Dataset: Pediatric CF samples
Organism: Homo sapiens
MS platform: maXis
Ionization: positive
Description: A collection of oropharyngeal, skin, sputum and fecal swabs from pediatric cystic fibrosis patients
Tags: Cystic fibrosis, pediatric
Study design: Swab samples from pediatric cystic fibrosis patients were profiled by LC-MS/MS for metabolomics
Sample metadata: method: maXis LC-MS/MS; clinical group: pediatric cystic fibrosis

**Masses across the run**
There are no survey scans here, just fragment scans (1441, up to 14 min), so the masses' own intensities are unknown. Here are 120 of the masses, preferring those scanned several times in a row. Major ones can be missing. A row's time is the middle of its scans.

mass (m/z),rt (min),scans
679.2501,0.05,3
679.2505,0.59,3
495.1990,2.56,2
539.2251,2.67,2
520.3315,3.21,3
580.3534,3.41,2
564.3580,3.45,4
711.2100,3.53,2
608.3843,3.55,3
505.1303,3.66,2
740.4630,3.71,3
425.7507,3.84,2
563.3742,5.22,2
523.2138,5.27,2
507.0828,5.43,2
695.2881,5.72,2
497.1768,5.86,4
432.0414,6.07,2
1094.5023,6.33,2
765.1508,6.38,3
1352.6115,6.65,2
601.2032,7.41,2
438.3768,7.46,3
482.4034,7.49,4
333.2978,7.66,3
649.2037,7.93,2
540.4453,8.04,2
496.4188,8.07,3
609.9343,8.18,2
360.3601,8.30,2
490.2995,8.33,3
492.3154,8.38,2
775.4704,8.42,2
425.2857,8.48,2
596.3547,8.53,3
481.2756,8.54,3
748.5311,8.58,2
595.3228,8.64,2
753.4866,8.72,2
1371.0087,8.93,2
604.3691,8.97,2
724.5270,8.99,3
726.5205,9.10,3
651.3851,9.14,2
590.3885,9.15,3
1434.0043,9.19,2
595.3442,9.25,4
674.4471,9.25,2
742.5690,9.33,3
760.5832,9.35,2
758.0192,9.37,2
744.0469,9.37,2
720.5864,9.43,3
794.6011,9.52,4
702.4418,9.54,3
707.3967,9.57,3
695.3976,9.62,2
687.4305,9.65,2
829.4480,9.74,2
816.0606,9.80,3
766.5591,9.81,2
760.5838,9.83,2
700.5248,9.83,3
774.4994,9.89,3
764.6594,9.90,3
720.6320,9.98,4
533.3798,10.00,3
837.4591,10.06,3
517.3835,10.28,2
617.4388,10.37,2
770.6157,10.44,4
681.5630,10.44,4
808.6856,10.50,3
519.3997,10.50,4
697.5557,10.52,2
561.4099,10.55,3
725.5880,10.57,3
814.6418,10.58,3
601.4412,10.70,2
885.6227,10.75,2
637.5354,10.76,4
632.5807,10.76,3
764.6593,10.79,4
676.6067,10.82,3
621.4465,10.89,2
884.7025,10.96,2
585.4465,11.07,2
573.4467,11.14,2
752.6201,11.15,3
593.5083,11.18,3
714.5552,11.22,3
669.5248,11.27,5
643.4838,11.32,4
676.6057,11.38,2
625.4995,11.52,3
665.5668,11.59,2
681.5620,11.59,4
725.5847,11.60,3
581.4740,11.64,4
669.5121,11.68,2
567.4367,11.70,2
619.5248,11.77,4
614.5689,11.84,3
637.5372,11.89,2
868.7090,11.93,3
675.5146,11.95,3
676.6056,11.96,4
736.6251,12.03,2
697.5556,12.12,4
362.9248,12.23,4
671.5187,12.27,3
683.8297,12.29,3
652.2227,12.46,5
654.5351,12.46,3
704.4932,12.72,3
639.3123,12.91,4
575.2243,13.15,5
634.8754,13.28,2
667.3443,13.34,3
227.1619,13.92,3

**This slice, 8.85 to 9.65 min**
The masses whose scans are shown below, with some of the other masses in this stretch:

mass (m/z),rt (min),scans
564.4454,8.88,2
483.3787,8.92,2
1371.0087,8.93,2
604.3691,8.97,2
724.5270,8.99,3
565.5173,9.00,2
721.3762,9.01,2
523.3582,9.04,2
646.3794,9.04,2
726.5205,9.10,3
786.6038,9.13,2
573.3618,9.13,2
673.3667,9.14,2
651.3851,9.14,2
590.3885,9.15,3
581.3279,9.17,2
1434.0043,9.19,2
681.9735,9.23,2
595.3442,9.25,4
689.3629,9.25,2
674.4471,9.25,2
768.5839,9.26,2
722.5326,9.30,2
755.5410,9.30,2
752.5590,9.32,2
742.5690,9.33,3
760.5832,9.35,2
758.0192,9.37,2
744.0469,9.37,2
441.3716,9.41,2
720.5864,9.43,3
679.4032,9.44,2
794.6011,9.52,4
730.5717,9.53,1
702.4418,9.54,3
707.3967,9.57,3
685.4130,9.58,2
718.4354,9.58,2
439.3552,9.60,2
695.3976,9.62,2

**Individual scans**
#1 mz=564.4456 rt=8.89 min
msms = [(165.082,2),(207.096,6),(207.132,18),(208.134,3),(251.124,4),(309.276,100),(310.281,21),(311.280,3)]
Ion formula C30H62NO8+; adduct and structure open.

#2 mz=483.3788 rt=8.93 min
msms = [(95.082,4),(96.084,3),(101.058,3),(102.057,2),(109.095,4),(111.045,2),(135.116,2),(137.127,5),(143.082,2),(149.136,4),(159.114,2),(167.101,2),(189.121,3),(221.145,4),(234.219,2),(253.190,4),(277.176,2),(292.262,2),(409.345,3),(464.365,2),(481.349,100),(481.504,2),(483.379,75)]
Tentative composition C30H52NaO3+. This scan alone may not settle the call.

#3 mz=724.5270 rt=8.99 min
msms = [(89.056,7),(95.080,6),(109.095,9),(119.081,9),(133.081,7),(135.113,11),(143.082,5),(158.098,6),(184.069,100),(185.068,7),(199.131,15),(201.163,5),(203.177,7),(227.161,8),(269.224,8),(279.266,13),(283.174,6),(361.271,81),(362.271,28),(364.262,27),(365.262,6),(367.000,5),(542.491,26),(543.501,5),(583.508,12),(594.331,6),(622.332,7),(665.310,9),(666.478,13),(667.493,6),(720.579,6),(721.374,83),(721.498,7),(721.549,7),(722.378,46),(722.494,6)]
Tentative composition C41H75NO7P+. This scan alone may not settle the call.

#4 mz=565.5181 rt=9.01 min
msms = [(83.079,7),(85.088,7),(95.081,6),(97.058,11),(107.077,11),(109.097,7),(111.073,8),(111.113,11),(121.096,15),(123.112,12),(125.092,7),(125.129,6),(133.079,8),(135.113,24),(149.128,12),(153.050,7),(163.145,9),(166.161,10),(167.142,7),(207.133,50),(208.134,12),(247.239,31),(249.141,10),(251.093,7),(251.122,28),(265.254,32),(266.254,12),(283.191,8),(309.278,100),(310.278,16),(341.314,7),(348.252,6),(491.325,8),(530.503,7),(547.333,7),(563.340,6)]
Tentative composition C36H69O4+. Some main peaks are unassigned, so the spectrum may be mixed.

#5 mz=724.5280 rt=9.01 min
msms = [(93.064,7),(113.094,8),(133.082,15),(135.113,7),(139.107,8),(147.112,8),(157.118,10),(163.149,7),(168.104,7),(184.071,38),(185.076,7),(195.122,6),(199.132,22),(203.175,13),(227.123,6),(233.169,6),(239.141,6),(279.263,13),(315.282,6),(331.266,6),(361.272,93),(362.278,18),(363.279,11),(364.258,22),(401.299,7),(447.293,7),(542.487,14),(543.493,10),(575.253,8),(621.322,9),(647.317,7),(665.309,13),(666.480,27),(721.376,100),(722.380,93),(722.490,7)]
Tentative composition C41H75NO7P+. This scan alone may not settle the call.

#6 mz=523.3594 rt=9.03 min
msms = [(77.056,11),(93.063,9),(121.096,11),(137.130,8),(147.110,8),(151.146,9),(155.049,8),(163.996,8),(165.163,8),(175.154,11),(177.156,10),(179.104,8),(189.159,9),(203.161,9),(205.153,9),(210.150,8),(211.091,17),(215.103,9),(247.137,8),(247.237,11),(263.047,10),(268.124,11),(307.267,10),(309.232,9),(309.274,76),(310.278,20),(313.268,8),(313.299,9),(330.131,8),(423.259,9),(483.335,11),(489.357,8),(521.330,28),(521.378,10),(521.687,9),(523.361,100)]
Tentative composition C28H52NaO7+. This scan alone may not settle the call.

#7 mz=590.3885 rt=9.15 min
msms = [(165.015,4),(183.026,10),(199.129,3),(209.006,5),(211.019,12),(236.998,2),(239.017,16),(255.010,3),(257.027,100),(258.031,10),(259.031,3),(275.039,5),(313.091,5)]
Tentative composition C30H56NO10+.

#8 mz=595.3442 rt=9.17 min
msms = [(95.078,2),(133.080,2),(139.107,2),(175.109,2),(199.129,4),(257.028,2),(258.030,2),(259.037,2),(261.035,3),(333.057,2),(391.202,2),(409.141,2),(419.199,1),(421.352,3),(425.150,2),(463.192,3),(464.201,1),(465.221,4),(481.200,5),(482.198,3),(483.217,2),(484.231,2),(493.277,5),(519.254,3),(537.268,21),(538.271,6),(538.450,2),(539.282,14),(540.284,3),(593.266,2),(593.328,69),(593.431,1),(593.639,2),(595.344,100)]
Tentative composition C30H52NaO10+.

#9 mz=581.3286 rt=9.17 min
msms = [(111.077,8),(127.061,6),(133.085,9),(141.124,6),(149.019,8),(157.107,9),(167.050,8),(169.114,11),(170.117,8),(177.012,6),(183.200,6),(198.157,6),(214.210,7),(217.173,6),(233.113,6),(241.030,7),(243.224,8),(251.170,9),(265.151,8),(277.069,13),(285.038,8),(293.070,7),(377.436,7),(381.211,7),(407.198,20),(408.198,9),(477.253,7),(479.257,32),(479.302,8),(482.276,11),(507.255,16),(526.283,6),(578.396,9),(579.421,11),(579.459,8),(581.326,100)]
Low-mass fragments fit 170.117 C9H16NO2+, 157.107 C6H13N4O+. No confident formula. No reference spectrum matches.

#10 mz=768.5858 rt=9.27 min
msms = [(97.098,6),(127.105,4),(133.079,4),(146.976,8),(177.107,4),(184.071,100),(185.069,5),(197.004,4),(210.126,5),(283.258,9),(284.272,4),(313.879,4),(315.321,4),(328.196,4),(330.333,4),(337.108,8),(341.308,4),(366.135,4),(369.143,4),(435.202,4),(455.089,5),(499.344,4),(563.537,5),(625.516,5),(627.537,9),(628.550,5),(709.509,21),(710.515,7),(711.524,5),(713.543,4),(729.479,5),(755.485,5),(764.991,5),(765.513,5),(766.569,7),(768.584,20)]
Tentative composition C44H83NO7P+.

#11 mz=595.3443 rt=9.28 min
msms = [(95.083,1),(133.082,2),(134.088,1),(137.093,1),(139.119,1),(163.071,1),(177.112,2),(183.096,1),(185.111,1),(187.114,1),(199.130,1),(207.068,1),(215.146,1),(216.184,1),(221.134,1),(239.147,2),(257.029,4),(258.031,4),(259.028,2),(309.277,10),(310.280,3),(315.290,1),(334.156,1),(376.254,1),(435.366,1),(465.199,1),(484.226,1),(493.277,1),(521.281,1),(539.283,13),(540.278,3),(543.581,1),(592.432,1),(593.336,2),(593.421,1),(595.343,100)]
Mass differences fit C4H8 to 539.283. No confident formula. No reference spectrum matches.

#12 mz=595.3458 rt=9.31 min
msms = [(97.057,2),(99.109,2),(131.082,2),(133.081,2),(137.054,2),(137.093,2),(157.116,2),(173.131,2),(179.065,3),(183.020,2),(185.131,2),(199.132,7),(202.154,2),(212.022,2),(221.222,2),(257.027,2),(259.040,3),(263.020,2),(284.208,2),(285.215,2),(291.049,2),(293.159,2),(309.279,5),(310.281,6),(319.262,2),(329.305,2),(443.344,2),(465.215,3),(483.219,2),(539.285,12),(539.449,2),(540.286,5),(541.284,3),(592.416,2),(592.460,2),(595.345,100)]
Mass differences fit C4H8 to 539.285. No confident formula. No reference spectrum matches.

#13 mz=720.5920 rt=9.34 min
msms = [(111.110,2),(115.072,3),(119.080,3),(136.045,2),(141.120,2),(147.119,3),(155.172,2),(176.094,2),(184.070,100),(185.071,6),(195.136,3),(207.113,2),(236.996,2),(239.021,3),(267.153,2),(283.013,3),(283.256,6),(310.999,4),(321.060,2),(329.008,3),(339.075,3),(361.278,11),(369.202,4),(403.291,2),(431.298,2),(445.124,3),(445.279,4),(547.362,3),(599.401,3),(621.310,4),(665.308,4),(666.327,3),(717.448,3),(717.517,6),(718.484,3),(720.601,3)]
Tentative composition C40H83NO7P+. This scan alone may not settle the call.

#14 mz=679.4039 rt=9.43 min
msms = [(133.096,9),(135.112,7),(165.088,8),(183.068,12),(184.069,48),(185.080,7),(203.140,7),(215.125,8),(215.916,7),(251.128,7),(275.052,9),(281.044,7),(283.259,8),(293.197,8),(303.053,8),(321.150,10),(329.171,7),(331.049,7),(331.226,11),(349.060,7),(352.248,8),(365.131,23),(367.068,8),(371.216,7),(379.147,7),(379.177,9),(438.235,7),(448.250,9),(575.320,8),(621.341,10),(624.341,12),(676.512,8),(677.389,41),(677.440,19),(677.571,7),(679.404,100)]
Low-mass fragments fit 135.112 C5H15N2O2+, 133.096 C5H13N2O2+. No confident formula. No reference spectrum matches.

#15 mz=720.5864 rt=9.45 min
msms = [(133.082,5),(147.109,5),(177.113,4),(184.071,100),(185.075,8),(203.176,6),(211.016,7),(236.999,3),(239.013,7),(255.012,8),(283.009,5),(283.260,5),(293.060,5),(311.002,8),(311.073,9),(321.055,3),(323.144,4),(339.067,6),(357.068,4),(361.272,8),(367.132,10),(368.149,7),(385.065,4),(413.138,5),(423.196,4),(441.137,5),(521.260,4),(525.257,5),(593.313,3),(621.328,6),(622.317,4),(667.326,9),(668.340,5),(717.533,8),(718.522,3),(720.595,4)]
Tentative composition C40H83NO7P+.

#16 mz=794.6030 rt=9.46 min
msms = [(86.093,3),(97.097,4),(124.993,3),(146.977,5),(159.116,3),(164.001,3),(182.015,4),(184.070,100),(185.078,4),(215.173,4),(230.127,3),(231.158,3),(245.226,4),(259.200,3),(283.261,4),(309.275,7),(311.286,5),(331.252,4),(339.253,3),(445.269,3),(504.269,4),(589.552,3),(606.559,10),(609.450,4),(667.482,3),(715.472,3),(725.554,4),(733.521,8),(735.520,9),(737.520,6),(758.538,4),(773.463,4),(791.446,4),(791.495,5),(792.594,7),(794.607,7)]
Tentative composition C46H85NO7P+.

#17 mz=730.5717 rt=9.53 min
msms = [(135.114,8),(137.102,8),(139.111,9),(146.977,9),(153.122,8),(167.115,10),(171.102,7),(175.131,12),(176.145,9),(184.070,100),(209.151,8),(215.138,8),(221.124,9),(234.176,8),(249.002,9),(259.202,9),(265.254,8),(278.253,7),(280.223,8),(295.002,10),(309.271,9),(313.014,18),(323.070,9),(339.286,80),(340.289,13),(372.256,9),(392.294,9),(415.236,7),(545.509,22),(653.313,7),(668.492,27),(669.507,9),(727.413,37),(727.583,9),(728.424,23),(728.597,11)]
Ion formula C41H81NO7P+; adduct and structure open.

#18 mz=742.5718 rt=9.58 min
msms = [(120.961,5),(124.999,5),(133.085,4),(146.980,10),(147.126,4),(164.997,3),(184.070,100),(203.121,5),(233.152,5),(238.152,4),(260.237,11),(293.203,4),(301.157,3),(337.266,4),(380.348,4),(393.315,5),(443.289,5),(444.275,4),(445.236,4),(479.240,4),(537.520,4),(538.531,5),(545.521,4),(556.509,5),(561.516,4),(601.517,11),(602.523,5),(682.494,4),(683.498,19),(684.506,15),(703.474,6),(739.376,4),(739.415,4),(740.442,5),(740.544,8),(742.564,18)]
Tentative composition C42H81NO7P+.

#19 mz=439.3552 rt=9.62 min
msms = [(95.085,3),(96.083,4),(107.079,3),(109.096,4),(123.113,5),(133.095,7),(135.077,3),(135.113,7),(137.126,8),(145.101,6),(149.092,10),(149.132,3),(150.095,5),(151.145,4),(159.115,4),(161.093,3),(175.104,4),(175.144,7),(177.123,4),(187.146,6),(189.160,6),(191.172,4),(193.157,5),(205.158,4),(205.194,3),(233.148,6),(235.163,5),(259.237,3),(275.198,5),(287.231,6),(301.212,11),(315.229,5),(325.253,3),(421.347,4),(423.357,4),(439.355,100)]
Ion formula C30H47O2+; adduct and structure open.

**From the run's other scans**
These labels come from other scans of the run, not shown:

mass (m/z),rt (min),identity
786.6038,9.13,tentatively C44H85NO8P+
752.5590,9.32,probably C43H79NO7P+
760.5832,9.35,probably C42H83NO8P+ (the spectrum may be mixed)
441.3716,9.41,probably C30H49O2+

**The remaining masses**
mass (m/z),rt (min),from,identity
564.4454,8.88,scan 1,probably C30H62NO8+
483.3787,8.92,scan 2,tentatively C30H52NaO3+
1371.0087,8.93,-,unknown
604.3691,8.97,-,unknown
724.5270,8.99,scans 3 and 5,tentatively C41H75NO7P+
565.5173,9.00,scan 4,tentatively C36H69O4+ (the spectrum may be mixed)
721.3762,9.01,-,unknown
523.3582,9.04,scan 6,tentatively C28H52NaO7+
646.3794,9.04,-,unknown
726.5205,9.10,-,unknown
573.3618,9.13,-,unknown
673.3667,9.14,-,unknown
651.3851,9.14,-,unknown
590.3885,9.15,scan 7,tentatively C30H56NO10+
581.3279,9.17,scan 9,unknown
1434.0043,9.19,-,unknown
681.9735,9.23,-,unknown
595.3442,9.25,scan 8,tentatively C30H52NaO10+
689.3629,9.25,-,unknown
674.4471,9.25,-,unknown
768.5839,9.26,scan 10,tentatively C44H83NO7P+
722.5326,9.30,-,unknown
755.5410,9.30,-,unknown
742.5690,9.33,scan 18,tentatively C42H81NO7P+
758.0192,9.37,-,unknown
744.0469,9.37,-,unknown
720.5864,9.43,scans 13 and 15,tentatively C40H83NO7P+
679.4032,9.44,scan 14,unknown
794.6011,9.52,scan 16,tentatively C46H85NO7P+
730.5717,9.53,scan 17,probably C41H81NO7P+
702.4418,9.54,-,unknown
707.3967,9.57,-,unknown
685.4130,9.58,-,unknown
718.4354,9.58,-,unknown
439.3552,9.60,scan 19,probably C30H47O2+
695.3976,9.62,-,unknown